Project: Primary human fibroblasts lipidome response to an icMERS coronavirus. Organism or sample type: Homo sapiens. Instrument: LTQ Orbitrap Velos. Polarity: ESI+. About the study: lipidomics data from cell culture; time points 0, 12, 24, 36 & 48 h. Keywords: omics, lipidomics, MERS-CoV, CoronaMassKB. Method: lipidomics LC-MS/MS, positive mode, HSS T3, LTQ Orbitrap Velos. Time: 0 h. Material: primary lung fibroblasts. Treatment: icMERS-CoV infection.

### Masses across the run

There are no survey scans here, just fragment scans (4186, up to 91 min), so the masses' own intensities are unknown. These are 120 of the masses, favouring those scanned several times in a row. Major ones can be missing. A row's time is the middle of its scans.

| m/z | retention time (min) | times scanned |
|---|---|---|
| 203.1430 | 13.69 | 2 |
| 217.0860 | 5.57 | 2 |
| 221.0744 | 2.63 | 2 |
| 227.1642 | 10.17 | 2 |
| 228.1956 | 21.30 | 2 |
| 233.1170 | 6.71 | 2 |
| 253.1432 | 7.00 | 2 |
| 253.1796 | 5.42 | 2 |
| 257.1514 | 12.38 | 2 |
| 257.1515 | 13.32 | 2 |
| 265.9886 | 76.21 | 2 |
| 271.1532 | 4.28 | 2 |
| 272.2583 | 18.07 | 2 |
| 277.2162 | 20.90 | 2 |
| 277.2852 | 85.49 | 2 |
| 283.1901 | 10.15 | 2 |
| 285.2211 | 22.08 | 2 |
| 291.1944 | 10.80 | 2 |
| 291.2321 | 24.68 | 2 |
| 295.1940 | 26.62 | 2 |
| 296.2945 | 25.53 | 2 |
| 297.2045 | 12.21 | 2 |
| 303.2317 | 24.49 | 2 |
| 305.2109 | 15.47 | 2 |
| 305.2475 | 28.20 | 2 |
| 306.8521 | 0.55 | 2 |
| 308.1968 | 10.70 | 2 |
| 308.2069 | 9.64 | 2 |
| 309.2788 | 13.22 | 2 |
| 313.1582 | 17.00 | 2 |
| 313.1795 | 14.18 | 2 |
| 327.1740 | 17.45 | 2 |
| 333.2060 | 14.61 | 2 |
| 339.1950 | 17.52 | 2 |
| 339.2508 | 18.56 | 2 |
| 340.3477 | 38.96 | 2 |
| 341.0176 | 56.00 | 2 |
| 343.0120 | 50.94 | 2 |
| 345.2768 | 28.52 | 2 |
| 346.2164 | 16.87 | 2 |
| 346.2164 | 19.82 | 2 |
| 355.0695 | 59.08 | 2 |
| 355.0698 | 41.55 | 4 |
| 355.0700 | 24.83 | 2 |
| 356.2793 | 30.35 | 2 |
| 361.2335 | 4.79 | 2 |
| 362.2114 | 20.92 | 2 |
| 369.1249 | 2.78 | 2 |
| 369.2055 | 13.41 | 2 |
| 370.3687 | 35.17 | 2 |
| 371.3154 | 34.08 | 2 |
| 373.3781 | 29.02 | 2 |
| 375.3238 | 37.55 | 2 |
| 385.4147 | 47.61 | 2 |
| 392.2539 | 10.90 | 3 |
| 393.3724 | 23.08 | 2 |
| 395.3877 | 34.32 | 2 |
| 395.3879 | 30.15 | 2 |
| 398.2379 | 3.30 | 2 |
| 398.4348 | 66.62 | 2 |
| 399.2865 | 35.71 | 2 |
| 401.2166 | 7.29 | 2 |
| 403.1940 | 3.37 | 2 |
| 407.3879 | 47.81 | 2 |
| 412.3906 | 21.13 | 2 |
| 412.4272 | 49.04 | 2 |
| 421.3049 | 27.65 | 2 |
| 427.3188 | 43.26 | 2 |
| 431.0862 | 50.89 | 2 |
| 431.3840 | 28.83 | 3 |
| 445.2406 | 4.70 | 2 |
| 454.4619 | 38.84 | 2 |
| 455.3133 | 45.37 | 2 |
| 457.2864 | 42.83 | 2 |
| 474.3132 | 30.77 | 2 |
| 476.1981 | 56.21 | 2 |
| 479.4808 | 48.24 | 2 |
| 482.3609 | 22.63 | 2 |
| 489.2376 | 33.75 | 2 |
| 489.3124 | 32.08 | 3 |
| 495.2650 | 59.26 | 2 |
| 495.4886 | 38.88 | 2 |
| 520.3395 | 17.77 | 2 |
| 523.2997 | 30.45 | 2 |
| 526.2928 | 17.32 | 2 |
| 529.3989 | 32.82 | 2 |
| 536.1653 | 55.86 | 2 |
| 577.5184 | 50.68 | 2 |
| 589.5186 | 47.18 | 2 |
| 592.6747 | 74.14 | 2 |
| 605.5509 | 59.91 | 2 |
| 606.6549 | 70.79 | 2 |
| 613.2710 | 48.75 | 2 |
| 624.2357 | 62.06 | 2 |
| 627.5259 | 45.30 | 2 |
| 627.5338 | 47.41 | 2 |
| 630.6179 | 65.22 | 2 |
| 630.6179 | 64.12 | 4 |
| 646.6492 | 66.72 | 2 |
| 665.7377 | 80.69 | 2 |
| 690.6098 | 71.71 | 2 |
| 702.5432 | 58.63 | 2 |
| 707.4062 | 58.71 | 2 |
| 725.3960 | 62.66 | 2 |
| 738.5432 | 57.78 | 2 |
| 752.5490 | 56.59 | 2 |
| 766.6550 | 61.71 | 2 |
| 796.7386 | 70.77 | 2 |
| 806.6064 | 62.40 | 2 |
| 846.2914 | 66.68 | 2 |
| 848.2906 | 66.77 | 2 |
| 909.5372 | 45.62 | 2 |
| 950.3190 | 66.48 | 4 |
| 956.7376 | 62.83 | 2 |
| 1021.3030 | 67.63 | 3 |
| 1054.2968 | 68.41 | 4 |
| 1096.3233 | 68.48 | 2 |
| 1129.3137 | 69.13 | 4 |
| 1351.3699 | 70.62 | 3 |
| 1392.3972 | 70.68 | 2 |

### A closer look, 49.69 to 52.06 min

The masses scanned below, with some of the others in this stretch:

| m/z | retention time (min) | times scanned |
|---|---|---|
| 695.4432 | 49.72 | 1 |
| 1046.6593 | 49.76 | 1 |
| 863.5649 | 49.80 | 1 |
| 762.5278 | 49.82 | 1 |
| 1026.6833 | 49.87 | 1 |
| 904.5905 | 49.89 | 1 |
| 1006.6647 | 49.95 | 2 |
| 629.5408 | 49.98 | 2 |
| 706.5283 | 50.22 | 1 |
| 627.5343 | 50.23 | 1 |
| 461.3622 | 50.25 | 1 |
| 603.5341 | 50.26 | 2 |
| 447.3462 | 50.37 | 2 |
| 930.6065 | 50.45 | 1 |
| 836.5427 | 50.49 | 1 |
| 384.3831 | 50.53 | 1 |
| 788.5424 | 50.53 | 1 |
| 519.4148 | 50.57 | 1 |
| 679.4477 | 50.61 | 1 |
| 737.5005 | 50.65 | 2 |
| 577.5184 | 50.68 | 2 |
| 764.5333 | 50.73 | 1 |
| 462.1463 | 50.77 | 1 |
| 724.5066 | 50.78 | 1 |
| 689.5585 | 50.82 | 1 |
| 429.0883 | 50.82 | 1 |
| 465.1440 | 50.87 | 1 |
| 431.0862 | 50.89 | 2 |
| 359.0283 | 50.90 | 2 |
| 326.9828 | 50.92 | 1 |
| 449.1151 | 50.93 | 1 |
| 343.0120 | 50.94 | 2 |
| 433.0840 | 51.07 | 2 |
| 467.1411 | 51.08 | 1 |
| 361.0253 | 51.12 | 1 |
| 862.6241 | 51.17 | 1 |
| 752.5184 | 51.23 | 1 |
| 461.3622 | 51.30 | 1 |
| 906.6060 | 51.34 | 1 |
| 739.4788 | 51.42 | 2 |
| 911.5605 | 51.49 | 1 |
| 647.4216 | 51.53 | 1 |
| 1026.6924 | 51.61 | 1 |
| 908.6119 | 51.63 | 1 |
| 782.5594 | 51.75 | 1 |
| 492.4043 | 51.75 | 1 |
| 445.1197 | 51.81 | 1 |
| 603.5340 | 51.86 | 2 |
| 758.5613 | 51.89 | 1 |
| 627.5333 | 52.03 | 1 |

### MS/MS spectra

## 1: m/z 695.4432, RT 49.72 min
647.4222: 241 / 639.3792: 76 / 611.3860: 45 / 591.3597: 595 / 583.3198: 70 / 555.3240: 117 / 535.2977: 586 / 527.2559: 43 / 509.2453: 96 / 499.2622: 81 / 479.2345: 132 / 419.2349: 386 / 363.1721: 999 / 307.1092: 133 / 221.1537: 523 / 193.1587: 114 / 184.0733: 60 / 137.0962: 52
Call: Small ions: 137.0962 C9H13O+. Ranked ion formulas (unconfirmed): C42H64O6P+ 0.29.

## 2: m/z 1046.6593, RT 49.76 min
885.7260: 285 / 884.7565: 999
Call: Ion formula probably C52H97NNaO18+. This scan alone may not settle the call.

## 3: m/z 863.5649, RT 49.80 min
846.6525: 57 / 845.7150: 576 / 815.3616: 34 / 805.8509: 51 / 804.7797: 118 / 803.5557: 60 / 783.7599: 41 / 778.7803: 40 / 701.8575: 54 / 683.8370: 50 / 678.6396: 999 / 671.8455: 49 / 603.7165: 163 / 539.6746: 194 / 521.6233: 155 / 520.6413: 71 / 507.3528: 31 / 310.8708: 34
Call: Ion formula probably C45H84O13P+. This ion alone may not settle the call. Some main peaks are unassigned, so the spectrum may be mixed.

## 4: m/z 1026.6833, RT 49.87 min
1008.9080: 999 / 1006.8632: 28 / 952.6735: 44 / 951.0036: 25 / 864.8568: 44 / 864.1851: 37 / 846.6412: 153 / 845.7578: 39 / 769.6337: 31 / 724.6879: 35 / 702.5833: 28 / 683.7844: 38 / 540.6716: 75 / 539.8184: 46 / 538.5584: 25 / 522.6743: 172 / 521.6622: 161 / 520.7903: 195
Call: Ion formula probably C52H98NO18+. The selected precursor is its M+2 isotope peak.

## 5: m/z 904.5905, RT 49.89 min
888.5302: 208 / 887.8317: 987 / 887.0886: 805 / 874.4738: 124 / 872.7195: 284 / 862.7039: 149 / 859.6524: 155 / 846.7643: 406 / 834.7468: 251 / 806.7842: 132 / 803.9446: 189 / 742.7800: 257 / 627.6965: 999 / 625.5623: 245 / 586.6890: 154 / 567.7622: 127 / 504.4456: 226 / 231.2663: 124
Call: Ion formula probably C47H87NO13P+. Some main peaks are unassigned, so the spectrum may be mixed.

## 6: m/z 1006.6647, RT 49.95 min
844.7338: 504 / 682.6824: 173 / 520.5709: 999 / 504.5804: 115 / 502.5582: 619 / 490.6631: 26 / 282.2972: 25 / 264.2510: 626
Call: Composition C52H96NO17+; not identified further. This scan alone may not settle the call. Some main peaks are unassigned, so the spectrum may be mixed.

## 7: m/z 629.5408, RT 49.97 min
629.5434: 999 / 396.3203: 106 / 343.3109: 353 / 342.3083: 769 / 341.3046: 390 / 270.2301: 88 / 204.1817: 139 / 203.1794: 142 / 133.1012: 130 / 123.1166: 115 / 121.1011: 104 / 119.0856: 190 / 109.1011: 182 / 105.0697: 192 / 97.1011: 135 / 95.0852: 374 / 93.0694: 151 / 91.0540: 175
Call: Small ions: 133.1012 C10H13+, 123.1166 C9H15+, 121.1011 C9H13+, 119.0856 C9H11+, 109.1011 C8H13+, 105.0697 C8H9+, 97.1011 C7H13+, 95.0852 C7H11+, 93.0694 C7H9+, 91.0540 C7H7+. Often a marker: 91.0540 (benzyl or tropylium); isomers are possible.

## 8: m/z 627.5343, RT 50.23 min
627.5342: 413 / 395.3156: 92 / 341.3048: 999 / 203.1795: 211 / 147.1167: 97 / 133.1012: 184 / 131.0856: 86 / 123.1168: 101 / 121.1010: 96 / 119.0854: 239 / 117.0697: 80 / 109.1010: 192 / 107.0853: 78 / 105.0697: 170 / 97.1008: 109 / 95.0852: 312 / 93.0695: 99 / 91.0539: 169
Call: Ion formula probably C41H71O4+.
Peaks:
  91.0539 C7H7+
  93.0695 C7H9+
  95.0852 C7H11+
  97.1008 C7H13+
  105.0697 C8H9+
  107.0853 C8H11+
  109.1010 C8H13+
  117.0697 C9H9+
  119.0854 C9H11+
  121.1010 C9H13+
  123.1168 C9H15+
  131.0856 C10H11+
  133.1012 C10H13+
  147.1167 C11H15+
  203.1795 C15H23+
  341.3048 C21H41O3+
  395.3156 C24H43O4+
  627.5342 C41H71O4+ (precursor)

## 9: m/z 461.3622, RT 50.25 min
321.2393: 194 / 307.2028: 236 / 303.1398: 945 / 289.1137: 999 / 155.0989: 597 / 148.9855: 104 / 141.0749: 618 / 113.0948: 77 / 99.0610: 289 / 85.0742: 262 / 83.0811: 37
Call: Ion formula probably C29H49O4+. This scan alone may not settle the call. Some main peaks are unassigned, so the spectrum may be mixed.

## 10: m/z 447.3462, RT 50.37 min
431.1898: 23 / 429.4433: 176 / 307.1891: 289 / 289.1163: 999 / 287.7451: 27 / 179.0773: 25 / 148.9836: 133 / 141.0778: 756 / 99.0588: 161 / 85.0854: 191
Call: Ion formula probably C28H47O4+. Some main peaks are unassigned, so the spectrum may be mixed.

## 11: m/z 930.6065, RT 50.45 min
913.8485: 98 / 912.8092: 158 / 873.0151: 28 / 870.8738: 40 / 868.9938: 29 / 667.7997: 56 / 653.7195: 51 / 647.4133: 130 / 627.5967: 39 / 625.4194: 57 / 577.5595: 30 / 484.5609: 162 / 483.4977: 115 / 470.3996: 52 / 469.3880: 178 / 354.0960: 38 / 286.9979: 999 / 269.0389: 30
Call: Probably PI 40:5, C49H85O13P, as [M+NH4]+.
Peaks:
  469.3880 C28H53O5+
  470.3996 C31H52NO2+

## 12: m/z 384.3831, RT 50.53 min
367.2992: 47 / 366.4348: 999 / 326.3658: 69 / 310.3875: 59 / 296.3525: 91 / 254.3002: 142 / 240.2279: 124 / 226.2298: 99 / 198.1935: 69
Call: Composition C24H50NO2+; not identified further.

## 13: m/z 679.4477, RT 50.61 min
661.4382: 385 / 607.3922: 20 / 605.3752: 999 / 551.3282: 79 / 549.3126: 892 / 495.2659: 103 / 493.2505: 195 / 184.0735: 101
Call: Neutral losses: H2O to 661.4382. Ranked ion formulas (unconfirmed): C42H64O5P+ 0.46; C32H63N4O11+ 0.19; C34H68N2O7PS+ 0.08.

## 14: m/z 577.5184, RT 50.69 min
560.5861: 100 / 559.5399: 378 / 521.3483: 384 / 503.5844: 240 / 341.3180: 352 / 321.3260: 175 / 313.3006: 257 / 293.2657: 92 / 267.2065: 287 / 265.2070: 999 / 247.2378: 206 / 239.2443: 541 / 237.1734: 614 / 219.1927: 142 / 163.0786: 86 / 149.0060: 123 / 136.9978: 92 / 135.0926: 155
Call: Composition C37H69O4+; not identified further. This scan alone may not settle the call.

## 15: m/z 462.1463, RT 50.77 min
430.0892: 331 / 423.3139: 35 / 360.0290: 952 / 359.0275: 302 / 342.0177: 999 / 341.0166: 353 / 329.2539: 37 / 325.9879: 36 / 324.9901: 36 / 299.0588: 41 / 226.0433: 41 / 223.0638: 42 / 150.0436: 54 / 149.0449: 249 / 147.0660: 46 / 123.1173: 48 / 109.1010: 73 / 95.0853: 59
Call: Small ions: 109.1010 C8H13+, 95.0853 C7H11+.

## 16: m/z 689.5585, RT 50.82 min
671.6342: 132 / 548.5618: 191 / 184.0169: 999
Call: Composition C38H78N2O6P+; not identified further. This scan alone may not settle the call.

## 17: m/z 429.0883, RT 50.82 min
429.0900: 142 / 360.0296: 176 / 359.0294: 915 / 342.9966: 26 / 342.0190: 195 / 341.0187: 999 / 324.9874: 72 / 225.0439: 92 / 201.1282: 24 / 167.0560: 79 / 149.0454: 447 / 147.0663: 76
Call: Likely siloxane background ion.

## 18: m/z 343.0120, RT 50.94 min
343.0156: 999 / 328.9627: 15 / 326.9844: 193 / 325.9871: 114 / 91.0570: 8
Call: Likely inorganic or metal-containing ion.

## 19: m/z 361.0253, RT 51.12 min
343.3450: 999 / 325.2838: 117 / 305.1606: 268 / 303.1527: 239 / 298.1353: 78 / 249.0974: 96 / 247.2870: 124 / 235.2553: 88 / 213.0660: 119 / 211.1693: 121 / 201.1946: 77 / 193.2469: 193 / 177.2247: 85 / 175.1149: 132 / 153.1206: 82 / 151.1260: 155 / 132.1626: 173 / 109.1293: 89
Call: Unknown.

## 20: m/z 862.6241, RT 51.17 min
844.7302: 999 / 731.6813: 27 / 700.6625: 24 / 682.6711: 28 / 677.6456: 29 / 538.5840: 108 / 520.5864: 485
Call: Composition C46H88NO13+; not identified further. This scan alone may not settle the call. Some main peaks are unassigned, so the spectrum may be mixed.

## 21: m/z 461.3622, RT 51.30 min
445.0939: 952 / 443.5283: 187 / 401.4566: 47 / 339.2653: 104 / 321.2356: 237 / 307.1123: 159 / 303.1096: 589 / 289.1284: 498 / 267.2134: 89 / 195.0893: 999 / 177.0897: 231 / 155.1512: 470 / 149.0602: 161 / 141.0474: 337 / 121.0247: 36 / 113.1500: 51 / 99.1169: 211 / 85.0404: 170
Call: Ion formula probably C29H49O4+. This scan alone may not settle the call. Some main peaks are unassigned, so the spectrum may be mixed.

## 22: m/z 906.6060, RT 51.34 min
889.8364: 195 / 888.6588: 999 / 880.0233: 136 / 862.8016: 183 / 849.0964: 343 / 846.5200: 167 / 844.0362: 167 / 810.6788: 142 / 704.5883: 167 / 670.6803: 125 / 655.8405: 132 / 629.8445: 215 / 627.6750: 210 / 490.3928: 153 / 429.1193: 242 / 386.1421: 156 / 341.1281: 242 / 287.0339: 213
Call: Ion formula probably C47H89NO13P+. Some main peaks are unassigned, so the spectrum may be mixed.

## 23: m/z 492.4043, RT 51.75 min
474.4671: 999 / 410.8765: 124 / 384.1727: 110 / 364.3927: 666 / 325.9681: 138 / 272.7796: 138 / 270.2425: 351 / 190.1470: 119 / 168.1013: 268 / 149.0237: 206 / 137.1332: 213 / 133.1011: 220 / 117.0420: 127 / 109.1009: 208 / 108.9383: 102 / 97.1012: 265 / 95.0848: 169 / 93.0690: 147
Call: Ion formula probably C30H54NO4+. This spectrum alone may not be enough to confirm it.
Peaks:
  93.0690 C7H9+
  95.0848 C7H11+
  97.1012 C7H13+
  109.1009 C8H13+
  133.1011 C10H13+
  137.1332 C10H17+
  149.0237 C8H5O3+
  168.1013 C9H14NO2+
  270.2425 C16H32NO2+
  364.3927 C25H50N+

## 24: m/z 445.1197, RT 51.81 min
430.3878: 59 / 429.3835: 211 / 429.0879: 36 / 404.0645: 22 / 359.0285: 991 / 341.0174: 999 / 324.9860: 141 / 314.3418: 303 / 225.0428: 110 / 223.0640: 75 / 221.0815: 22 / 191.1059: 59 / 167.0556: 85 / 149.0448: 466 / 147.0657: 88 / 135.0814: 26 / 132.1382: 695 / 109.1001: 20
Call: Likely siloxane background ion.

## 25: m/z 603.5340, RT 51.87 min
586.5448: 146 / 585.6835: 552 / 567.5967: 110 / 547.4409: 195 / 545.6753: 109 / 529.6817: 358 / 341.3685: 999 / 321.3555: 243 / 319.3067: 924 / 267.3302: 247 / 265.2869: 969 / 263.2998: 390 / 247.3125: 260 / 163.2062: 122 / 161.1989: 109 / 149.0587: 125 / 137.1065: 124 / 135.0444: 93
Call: Composition C39H71O4+; not identified further. This scan alone may not settle the call.

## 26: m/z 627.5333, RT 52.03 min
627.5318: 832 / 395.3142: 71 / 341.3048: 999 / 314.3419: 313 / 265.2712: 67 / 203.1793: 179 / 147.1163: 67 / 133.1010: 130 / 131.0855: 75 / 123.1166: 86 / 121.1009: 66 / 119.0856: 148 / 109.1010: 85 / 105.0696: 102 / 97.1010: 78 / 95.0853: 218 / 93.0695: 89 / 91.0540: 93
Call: Ion formula probably C41H71O4+.
Peaks:
  91.0540 C7H7+
  93.0695 C7H9+
  95.0853 C7H11+
  97.1010 C7H13+
  105.0696 C8H9+
  109.1010 C8H13+
  119.0856 C9H11+
  121.1009 C9H13+
  123.1166 C9H15+
  131.0855 C10H11+
  133.1010 C10H13+
  147.1163 C11H15+
  203.1793 C15H23+
  341.3048 C21H41O3+
  395.3142 C24H43O4+
  627.5318 C41H71O4+ (precursor)

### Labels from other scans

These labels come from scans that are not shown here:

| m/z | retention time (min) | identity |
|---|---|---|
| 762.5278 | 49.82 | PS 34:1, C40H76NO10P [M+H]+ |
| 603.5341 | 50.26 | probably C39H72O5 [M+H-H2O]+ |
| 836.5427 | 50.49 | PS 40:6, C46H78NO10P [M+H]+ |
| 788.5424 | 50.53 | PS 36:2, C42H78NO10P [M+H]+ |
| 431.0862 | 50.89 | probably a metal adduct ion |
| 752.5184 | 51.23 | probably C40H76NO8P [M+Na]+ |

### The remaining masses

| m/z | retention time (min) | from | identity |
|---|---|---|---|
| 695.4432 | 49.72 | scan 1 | unknown |
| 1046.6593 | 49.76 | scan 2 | tentatively C52H97NNaO18+ |
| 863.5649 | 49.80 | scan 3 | tentatively C45H84O13P+ (the spectrum may be mixed) |
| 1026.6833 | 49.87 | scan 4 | perhaps an isotope peak of C52H98NO18+ |
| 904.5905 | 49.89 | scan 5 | tentatively C47H87NO13P+ (the spectrum may be mixed) |
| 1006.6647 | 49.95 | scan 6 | probably C52H96NO17+ (the spectrum may be mixed) |
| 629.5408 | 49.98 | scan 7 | unknown |
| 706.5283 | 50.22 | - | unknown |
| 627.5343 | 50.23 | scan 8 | tentatively C41H71O4+ |
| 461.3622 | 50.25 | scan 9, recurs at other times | tentatively C29H49O4+ (the spectrum may be mixed) (perhaps background, or a peak's tail) |
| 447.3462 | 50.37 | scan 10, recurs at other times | tentatively C28H47O4+ (the spectrum may be mixed) (perhaps background, or a peak's tail) |
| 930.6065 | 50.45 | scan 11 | likely PI 40:5, C49H85O13P [M+NH4]+ |
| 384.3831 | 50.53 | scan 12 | probably C24H50NO2+ |
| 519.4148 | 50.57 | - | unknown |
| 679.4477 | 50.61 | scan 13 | unknown |
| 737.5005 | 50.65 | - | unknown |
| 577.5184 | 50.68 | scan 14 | probably C37H69O4+ |
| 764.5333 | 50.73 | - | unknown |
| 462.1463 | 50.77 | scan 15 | unknown |
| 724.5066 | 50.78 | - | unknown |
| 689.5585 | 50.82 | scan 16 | probably C38H78N2O6P+ |
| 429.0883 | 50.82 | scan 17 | probably a siloxane background ion |
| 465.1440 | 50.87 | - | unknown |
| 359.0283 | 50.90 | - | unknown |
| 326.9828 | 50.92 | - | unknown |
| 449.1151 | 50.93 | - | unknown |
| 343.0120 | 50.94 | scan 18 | probably an inorganic or metal-containing ion |
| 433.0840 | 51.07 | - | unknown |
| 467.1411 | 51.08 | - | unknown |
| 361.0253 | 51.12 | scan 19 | unknown |
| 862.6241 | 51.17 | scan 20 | probably C46H88NO13+ (the spectrum may be mixed) |
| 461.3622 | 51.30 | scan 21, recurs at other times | tentatively C29H49O4+ (the spectrum may be mixed) (perhaps background, or a peak's tail) |
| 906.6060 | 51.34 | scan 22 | tentatively C47H89NO13P+ (the spectrum may be mixed) |
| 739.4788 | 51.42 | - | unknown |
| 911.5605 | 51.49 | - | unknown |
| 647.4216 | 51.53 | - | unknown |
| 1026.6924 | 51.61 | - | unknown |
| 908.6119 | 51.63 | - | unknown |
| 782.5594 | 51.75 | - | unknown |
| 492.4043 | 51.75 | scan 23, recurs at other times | tentatively C30H54NO4+ (perhaps background, or a peak's tail) |
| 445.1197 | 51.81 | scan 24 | probably a siloxane background ion |
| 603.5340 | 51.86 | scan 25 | probably C39H71O4+ |
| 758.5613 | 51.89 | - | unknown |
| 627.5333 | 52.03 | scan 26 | tentatively C41H71O4+ |